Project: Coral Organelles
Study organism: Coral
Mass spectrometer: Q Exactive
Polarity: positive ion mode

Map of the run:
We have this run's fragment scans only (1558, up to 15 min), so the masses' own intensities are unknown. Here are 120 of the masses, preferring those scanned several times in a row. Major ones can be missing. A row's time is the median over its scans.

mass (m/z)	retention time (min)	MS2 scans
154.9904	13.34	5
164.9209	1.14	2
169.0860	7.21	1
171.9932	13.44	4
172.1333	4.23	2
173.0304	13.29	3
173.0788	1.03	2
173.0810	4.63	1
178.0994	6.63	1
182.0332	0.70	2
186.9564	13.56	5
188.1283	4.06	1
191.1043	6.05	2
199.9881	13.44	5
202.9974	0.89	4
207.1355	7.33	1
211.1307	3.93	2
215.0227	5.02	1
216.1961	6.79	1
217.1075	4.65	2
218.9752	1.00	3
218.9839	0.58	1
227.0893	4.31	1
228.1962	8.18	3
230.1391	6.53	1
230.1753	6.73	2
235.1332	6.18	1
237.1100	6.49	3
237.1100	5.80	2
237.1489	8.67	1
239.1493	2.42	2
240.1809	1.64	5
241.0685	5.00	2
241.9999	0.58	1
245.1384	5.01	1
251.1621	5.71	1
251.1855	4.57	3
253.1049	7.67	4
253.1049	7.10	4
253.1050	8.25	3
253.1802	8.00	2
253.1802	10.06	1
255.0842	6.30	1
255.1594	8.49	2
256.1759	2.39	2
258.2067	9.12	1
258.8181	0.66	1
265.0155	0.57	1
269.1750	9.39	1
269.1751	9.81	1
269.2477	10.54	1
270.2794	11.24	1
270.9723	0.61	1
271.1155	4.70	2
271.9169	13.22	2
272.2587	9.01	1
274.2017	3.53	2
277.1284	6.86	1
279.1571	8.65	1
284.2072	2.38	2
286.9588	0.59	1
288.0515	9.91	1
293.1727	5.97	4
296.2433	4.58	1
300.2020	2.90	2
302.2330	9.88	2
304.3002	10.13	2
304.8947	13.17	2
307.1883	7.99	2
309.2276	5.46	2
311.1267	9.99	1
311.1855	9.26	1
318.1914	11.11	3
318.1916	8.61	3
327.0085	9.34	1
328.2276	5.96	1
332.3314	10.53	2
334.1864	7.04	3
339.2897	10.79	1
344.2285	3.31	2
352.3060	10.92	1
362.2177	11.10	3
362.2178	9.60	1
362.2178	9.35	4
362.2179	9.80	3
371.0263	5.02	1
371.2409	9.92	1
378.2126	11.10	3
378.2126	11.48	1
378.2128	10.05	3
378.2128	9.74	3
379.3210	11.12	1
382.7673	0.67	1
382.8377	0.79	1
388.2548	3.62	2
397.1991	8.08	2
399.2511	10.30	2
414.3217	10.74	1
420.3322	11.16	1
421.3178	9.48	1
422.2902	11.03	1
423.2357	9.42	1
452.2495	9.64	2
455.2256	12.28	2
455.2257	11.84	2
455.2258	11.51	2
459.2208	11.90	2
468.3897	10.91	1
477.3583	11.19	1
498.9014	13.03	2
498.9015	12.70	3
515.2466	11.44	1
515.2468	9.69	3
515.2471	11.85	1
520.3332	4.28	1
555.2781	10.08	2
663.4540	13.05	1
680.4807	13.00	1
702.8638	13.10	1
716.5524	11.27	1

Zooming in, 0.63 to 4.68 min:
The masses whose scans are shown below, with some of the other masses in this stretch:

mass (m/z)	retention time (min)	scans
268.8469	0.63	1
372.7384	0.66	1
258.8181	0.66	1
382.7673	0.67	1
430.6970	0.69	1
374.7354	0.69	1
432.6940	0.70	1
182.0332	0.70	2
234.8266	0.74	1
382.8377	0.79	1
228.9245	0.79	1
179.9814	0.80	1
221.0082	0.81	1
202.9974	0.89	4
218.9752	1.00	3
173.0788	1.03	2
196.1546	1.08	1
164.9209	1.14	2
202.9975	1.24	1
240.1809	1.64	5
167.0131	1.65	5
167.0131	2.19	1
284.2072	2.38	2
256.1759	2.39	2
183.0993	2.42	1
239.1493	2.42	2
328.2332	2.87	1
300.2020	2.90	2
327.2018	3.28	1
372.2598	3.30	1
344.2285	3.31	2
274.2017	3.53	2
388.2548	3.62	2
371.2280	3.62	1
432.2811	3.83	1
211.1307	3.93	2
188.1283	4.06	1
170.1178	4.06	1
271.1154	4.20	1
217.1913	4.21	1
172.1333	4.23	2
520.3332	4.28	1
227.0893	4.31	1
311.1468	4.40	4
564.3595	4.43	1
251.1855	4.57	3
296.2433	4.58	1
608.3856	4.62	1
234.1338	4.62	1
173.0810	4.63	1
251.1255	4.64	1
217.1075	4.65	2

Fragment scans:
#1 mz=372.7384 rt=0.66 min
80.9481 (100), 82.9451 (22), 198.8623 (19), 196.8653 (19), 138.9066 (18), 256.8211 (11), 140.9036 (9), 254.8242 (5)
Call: Likely inorganic or metal-containing ion. Estimated probability 0.80.

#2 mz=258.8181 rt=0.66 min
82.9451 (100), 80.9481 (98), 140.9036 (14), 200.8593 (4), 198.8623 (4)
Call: Likely inorganic or metal-containing ion. Estimated probability 0.80.

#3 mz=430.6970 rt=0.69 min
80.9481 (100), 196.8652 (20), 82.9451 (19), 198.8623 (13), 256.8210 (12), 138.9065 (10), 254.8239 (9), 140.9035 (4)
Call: Likely inorganic or metal-containing ion. Estimated probability 0.80.

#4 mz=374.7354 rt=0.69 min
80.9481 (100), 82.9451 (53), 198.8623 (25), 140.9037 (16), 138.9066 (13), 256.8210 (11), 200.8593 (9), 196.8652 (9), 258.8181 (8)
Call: Likely inorganic or metal-containing ion. Estimated probability 0.80.

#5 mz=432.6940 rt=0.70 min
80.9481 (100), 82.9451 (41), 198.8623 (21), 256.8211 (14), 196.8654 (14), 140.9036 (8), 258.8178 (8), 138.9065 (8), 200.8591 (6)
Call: Likely inorganic or metal-containing ion. Estimated probability 0.80.

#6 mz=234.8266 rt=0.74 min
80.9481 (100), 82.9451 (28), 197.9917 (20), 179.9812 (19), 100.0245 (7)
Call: Likely inorganic or metal-containing ion. A better scan would help confirm this. Estimated probability 0.78.

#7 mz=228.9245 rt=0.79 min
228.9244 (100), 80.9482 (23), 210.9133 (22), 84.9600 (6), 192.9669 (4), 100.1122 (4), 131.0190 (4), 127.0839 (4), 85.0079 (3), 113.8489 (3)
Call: Likely inorganic or metal-containing ion. A better scan would help confirm this. Estimated probability 0.78.

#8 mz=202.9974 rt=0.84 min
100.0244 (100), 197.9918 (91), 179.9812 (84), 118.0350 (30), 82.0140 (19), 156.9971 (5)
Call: Reads as magnesium adduct ion (MgC4H7N2O4S+). Estimated probability 0.50.

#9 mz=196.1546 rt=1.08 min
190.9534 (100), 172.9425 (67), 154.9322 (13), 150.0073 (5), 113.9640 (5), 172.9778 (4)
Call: Likely inorganic or metal-containing ion. Estimated probability 0.80.

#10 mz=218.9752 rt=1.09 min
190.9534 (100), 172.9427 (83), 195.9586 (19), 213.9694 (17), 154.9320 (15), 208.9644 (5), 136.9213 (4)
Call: Likely inorganic or metal-containing ion. Estimated probability 0.80.

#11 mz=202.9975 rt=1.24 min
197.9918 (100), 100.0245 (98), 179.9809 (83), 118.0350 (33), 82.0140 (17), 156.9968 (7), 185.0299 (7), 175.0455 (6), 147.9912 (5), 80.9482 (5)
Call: Reads as magnesium adduct ion (MgC4H7N2O4S+). Estimated probability 0.50.

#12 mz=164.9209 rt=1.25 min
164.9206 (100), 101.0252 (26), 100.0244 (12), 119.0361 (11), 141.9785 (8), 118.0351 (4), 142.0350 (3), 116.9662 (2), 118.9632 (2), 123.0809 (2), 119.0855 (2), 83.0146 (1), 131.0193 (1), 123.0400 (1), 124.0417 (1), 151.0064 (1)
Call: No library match. Formula: undetermined.

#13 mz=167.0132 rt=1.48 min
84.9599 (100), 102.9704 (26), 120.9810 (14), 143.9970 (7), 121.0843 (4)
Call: Likely inorganic or metal-containing ion. Estimated probability 0.80.

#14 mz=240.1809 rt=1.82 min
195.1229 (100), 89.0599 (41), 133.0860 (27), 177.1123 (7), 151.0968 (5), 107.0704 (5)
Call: [M+NH4]+ of C10H22O5, probably 3,6,9,12-Tetraoxatetradecan-1-ol, CCOCCOCCOCCOCCO. Estimated probability 0.73. Likely class: Organooxygen compounds.
Assigned peaks:
- 89.0599: C4H9O2+
- 107.0704: C4H11O3+
- 151.0968: C6H15O4+ (C4H11NO lost)
- 177.1123: C8H17O4+
- 195.1229: C8H19O5+ (C2H7N lost)
Structure candidates for C10H22O5 [M+NH4]+, most likely first:
- 3,6,9,12-Tetraoxatetradecan-1-ol, CCOCCOCCOCCOCCO, p=0.73
- something else, p=0.27

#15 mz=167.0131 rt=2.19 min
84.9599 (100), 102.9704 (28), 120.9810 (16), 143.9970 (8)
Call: Likely inorganic or metal-containing ion. Estimated probability 0.80.

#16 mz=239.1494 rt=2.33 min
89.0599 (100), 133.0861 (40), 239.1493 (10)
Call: Ion formula C10H23O6+; adduct and structure open. Estimated probability 1.00. Likely class: Organooxygen compounds. May be an in-source fragment.
Assigned peaks:
- 89.0599: C4H9O2+
- 133.0861: C6H13O3+
- 239.1493: C10H23O6+ (precursor)

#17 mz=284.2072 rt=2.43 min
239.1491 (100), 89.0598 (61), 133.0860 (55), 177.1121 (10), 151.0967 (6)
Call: Tentatively 3,6,9,12,15-Pentaoxaheptadecan-1-ol, CCOCCOCCOCCOCCOCCO (C12H26O6, [M+NH4]+). Estimated probability 0.55. Likely class: Organooxygen compounds.
Assigned peaks:
- 89.0598: C4H9O2+
- 133.0860: C6H13O3+
- 151.0967: C6H15O4+
- 239.1491: C10H23O6+ (C2H7N lost)
Structure candidates for C12H26O6 [M+NH4]+, most likely first:
- 3,6,9,12,15-Pentaoxaheptadecan-1-ol, CCOCCOCCOCCOCCOCCO, p=0.55
- something else, p=0.45

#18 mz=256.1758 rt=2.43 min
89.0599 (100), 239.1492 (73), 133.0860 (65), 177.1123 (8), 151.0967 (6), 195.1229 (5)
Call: pentaethylene glycol, OCCOCCOCCOCCOCCO; C10H22O6, [M+NH4]+. No standard was run. Estimated probability 0.91. Likely class: Organooxygen compounds.
Assigned peaks:
- 89.0599: C4H9O2+
- 133.0860: C6H13O3+
- 151.0967: C6H15O4+
- 177.1123: C8H17O4+
- 195.1229: C8H19O5+ (C2H7NO lost)
- 239.1492: C10H23O6+ (NH3 lost)
Structure candidates for C10H22O6 [M+NH4]+, most likely first:
- pentaethylene glycol, OCCOCCOCCOCCOCCO, p=0.91
- something else, p=0.09

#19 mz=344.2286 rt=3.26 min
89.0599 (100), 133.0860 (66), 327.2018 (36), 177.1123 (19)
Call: heptaethylene glycol, OCCOCCOCCOCCOCCOCCOCCO; C14H30O8, [M+NH4]+. No standard was run. Estimated probability 0.96. Likely class: Organooxygen compounds.
Assigned peaks:
- 89.0599: C4H9O2+
- 133.0860: C6H13O3+
- 177.1123: C8H17O4+
- 327.2018: C14H31O8+ (NH3 lost)
Structure candidates for C14H30O8 [M+NH4]+, most likely first:
- heptaethylene glycol, OCCOCCOCCOCCOCCOCCOCCO, p=0.96
- something else, p=0.04

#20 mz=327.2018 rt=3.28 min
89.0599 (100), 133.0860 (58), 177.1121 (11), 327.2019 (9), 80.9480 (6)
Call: Appears at about the same time as scan 19, and the two masses fit one molecule, C14H30O8, as [M+NH4]+ there and [M+H]+ here. The ion is then C14H31O8+.
Assigned peaks:
- 89.0599: C4H9O2+
- 133.0860: C6H13O3+
- 177.1121: C8H17O4+
- 327.2019: C14H31O8+ (precursor)

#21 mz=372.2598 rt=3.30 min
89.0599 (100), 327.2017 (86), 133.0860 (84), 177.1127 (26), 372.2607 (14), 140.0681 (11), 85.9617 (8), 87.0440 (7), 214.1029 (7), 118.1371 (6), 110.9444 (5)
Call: C16H38NO8+; most likely C16H34O8 as [M+NH4]+. No structure assigned. Estimated probability 0.93. Likely class: Organooxygen compounds.
Assigned peaks:
- 87.0440: C4H7O2+
- 89.0599: C4H9O2+
- 133.0860: C6H13O3+
- 177.1127: C8H17O4+
- 327.2017: C14H31O8+ (C2H7N lost)
- 372.2607: C16H38NO8+ (precursor)
Structure candidates for C16H34O8 [M+NH4]+, most likely first:
- CCOCCOCCOCCOCCOCCOCCOCCO, p=0.20
- something else, p=0.80

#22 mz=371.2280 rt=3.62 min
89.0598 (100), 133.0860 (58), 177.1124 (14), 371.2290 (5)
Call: Octaethylene glycol, OCCOCCOCCOCCOCCOCCOCCOCCO; C16H34O9, [M+H]+. No standard was run. Estimated probability 0.92. Likely class: Organooxygen compounds.
Assigned peaks:
- 89.0598: C4H9O2+
- 133.0860: C6H13O3+
- 177.1124: C8H17O4+
- 371.2290: C16H35O9+ (precursor)
Structure candidates for C16H34O9 [M+H]+, most likely first:
- Octaethylene glycol, OCCOCCOCCOCCOCCOCCOCCOCCO, p=0.92
- something else, p=0.08

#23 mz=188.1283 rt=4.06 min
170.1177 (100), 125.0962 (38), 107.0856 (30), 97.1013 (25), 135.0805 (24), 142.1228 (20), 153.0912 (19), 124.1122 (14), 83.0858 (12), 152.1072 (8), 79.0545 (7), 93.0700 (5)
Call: Tentatively 9-amino-9-oxononanoic acid, NC(=O)CCCCCCCC(=O)O (C9H17NO3, [M+H]+). Estimated probability 0.53. Likely class: Fatty Acyls.
Assigned peaks:
- 79.0545: C6H7+
- 83.0858: C6H11+
- 93.0700: C7H9+
- 97.1013: C7H13+ (C2H5NO3 lost)
- 107.0856: C8H11+
- 124.1122: C8H14N+ (CH2O2 + H2O lost)
- 125.0962: C8H13O+ (CH5NO2 lost)
- 135.0805: C9H11O+ (2 H2O + NH3 lost)
- 142.1228: C8H16NO+ (CH2O2 lost)
- 152.1072: C9H14NO+ (2 H2O lost)
- 153.0912: C9H13O2+ (H2O + NH3 lost)
- 170.1177: C9H16NO2+ (H2O lost)
Structure candidates for C9H17NO3 [M+H]+, most likely first:
- 9-amino-9-oxononanoic acid, NC(=O)CCCCCCCC(=O)O, p=0.53
- 8-amino-7-oxononanoic acid, CC(N)C(=O)CCCCCC(=O)O, p=0.07
- 8-amino-2-methyl-8-oxooctanoic acid, CC(CCCCCC(N)=O)C(=O)O, p=0.05
- something else, p=0.35

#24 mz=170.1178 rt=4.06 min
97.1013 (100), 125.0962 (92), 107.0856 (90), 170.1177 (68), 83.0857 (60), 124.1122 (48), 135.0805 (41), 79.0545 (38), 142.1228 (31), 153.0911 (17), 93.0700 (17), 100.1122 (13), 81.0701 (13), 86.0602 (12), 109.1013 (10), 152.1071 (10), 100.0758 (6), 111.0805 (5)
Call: Appears at about the same time as scan 23, and the two masses fit one molecule, C9H17NO3, as [M+H]+ there and [M+H-H2O]+ here. That would make the ion C9H16NO2+.
Assigned peaks:
- 79.0545: C6H7+ (C3H9NO2 lost)
- 81.0701: C6H9+ (C3H7NO2 lost)
- 83.0857: C6H11+ (C3H5NO2 lost)
- 86.0602: C4H8NO+ (C5H8O lost)
- 93.0700: C7H9+ (C2H7NO2 lost)
- 97.1013: C7H13+ (C2H3NO2 lost)
- 100.0758: C5H10NO+ (C4H6O lost)
- 100.1122: C6H14N+ (C3H2O2 lost)
- 107.0856: C8H11+ (CH5NO2 lost)
- 109.1013: C8H13+ (CH3NO2 lost)
- 111.0805: C7H11O+ (C2H5NO lost)
- 124.1122: C8H14N+ (CH2O2 lost)
- 125.0962: C8H13O+ (CH3NO lost)
- 135.0805: C9H11O+ (H2O + NH3 lost)
- 142.1228: C8H16NO+ (CO lost)
- 152.1071: C9H14NO+ (H2O lost)
- 153.0911: C9H13O2+ (NH3 lost)
- 170.1177: C9H16NO2+ (precursor)

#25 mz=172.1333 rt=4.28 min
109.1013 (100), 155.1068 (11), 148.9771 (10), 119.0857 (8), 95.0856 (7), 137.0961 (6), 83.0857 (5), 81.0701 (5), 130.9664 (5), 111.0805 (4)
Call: Ion formula C9H18NO2+; adduct and structure open. Estimated probability 1.00.
Assigned peaks:
- 81.0701: C6H9+ (C3H9NO2 lost)
- 83.0857: C6H11+ (C3H7NO2 lost)
- 95.0856: C7H11+ (C2H7NO2 lost)
- 109.1013: C8H13+ (CH5NO2 lost)
- 111.0805: C7H11O+ (C2H7NO lost)
- 119.0857: C9H11+ (2 H2O + NH3 lost)
- 137.0961: C9H13O+ (H2O + NH3 lost)
- 155.1068: C9H15O2+ (NH3 lost)

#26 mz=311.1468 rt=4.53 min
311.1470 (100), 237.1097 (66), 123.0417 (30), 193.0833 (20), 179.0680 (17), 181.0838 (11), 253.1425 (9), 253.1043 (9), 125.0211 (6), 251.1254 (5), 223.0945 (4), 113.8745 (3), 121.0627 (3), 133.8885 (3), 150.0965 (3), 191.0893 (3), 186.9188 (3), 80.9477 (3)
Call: C14H24NaO6+; most likely C14H24O6 as [M+Na]+. No structure assigned. Estimated probability 0.96.
Assigned peaks:
- 121.0627: C6H10NaO+
- 125.0211: C4H6NaO3+
- 179.0680: C8H12NaO3+
- 181.0838: C8H14NaO3+
- 193.0833: C9H14NaO3+
- 223.0945: C10H16NaO4+ (C4H8O2 lost)
- 237.1097: C11H18NaO4+ (C3H6O2 lost)
- 251.1254: C12H20NaO4+ (C2H4O2 lost)
- 253.1043: C11H18NaO5+ (C3H6O lost)
- 311.1470: C14H24NaO6+ (precursor)

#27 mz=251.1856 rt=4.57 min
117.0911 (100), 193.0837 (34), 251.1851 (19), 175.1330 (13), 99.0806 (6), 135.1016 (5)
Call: C12H27O5+; most likely C12H26O5 as [M+H]+. No structure assigned. Estimated probability 0.99. Likely class: Organooxygen compounds.
Assigned peaks:
- 99.0806: C6H11O+
- 117.0911: C6H13O2+
- 135.1016: C6H15O3+
- 175.1330: C9H19O3+ (C3H8O2 lost)
- 251.1851: C12H27O5+ (precursor)
Structure candidates for C12H26O5 [M+H]+, most likely first:
- Tetrapropylene glycol, CC(O)COC(C)COC(C)COC(C)CO, p=0.45
- CC(O)COC(C)COCC(C)OCC(C)O, p=0.08
- CC(O)COCC(C)OC(C)COCC(C)O, p=0.07
- 1-[2-[2-(2-hydroxypropoxy)propoxy]propoxy]propan-2-ol, CC(O)COCC(C)OCC(C)OCC(C)O, p=0.05
- CC(CO)OC(C)COCC(C)OC(C)CO (in silico), p=0.03
- something else, p=0.32

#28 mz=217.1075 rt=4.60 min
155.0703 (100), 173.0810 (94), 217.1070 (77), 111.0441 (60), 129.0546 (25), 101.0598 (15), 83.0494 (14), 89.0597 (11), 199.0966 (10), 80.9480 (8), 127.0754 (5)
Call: Ion formula C10H17O5+; adduct and structure open. Estimated probability 0.99.
Assigned peaks:
- 83.0494: C5H7O+
- 89.0597: C4H9O2+
- 101.0598: C5H9O2+
- 111.0441: C6H7O2+
- 127.0754: C7H11O2+ (C3H6O3 lost)
- 129.0546: C6H9O3+ (C4H8O2 lost)
- 155.0703: C8H11O3+ (C2H6O2 lost)
- 173.0810: C8H13O4+ (C2H4O lost)
- 199.0966: C10H15O4+ (H2O lost)
- 217.1070: C10H17O5+ (precursor)

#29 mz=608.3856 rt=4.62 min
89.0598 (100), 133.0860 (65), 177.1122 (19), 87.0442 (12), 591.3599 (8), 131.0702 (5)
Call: HO-PEG13-OH, OCCOCCOCCOCCOCCOCCOCCOCCOCCOCCOCCOCCOCCO; C26H54O14, [M+NH4]+. No standard was run. Estimated probability 0.97. Likely class: Organooxygen compounds.
Assigned peaks:
- 87.0442: C4H7O2+
- 89.0598: C4H9O2+
- 131.0702: C6H11O3+
- 133.0860: C6H13O3+
- 177.1122: C8H17O4+
- 591.3599: C26H55O14+ (NH3 lost)
Structure candidates for C26H54O14 [M+NH4]+, most likely first:
- HO-PEG13-OH, OCCOCCOCCOCCOCCOCCOCCOCCOCCOCCOCCOCCOCCO, p=0.97
- something else, p=0.03

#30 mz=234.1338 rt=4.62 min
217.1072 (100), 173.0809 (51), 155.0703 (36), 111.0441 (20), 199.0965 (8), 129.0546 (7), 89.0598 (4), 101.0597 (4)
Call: Ion formula C10H20NO5+; adduct and structure open. Estimated probability 1.00.
Assigned peaks:
- 89.0598: C4H9O2+
- 101.0597: C5H9O2+
- 111.0441: C6H7O2+
- 129.0546: C6H9O3+
- 155.0703: C8H11O3+
- 173.0809: C8H13O4+ (C2H7NO lost)
- 199.0965: C10H15O4+ (H2O + NH3 lost)
- 217.1072: C10H17O5+ (NH3 lost)

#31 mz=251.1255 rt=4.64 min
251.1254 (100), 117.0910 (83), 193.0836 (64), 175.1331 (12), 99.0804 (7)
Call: C12H20NaO4+; most likely C12H20O4 as [M+Na]+. No structure assigned. Estimated probability 0.96.
Assigned peaks:
- 99.0804: C6H11O+
- 117.0910: C6H13O2+
- 175.1331: C9H19O3+ (C3HNaO lost)
- 193.0836: C9H14NaO3+ (C3H6O lost)
- 251.1254: C12H20NaO4+ (precursor)

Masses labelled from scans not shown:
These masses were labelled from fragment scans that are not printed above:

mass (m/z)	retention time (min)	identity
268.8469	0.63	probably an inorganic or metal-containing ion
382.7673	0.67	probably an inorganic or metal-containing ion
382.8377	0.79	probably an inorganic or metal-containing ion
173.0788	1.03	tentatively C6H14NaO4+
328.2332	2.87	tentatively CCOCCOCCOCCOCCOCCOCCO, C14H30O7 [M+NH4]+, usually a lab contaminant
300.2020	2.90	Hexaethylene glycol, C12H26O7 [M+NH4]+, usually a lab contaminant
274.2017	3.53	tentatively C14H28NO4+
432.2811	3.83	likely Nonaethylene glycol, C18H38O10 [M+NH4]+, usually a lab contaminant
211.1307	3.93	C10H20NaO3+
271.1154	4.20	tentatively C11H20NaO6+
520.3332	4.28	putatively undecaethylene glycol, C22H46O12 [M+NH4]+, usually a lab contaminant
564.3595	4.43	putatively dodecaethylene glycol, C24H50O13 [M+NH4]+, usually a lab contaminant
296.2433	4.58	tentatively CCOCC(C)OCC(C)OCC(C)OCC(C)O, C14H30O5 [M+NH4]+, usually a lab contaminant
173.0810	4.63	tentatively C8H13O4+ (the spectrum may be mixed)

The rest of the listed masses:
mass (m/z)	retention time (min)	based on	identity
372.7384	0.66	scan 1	probably an inorganic or metal-containing ion
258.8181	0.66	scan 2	probably an inorganic or metal-containing ion
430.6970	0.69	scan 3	probably an inorganic or metal-containing ion
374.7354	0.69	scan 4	probably an inorganic or metal-containing ion
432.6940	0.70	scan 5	probably an inorganic or metal-containing ion
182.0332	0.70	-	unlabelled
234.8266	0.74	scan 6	probably an inorganic or metal-containing ion
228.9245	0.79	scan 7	probably an inorganic or metal-containing ion
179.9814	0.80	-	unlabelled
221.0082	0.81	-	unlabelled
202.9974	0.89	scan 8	probably a magnesium adduct ion
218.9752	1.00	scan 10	probably an inorganic or metal-containing ion
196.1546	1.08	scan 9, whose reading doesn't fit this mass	unlabelled
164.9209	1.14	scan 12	unlabelled
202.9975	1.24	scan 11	probably a magnesium adduct ion
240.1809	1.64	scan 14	likely 3,6,9,12-Tetraoxatetradecan-1-ol, C10H22O5 [M+NH4]+, usually a lab contaminant
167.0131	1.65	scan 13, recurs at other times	probably an inorganic or metal-containing ion (perhaps background, or a peak's tail)
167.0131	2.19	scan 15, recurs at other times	probably an inorganic or metal-containing ion (perhaps background, or a peak's tail)
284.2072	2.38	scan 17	tentatively 3,6,9,12,15-Pentaoxaheptadecan-1-ol, C12H26O6 [M+NH4]+, usually a lab contaminant
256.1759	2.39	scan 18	pentaethylene glycol, C10H22O6 [M+NH4]+, usually a lab contaminant
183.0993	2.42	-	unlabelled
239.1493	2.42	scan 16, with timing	probably [M+H]+ of the molecule that gives 256.1759 (pentaethylene glycol), usually a lab contaminant
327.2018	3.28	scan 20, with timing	probably [M+H]+ of the molecule that gives 344.2285 (heptaethylene glycol), usually a lab contaminant
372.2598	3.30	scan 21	probably C16H34O8 [M+NH4]+
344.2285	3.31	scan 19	heptaethylene glycol, C14H30O8 [M+NH4]+, usually a lab contaminant
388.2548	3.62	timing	probably [M+NH4]+ of the molecule that gives 371.2280 (Octaethylene glycol), usually a lab contaminant
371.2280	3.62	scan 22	Octaethylene glycol, C16H34O9 [M+H]+, usually a lab contaminant
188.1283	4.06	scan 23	tentatively 9-amino-9-oxononanoic acid, C9H17NO3 [M+H]+
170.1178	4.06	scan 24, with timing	probably [M+H-H2O]+ of the molecule that gives 188.1283 (tentatively 9-amino-9-oxononanoic acid)
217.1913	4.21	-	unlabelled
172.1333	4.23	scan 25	C9H18NO2+
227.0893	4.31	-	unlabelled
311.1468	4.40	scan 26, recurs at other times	probably C14H24O6 [M+Na]+ (perhaps background, or a peak's tail)
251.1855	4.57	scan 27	probably C12H26O5 [M+H]+
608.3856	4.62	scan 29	HO-PEG13-OH, C26H54O14 [M+NH4]+, usually a lab contaminant
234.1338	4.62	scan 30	C10H20NO5+
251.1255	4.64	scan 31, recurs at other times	probably C12H20O4 [M+Na]+ (perhaps background, or a peak's tail)
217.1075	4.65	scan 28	C10H17O5+

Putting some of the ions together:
- At 2.39 min, 2 masses probably come from one molecule, pentaethylene glycol (C10H22O6), usually a lab contaminant: 256.1759 [M+NH4]+ and 239.1493 [M+H]+.
- At 3.31 min, 2 masses probably come from one molecule, heptaethylene glycol (C14H30O8), usually a lab contaminant: 344.2285 [M+NH4]+ and 327.2018 [M+H]+.
- At 3.62 min, 2 masses probably come from one molecule, Octaethylene glycol (C16H34O9), usually a lab contaminant: 371.2280 [M+H]+ and 388.2548 [M+NH4]+.
- At 4.06 min, 2 masses probably come from one molecule, tentatively 9-amino-9-oxononanoic acid (C9H17NO3): 188.1283 [M+H]+ and 170.1178 [M+H-H2O]+.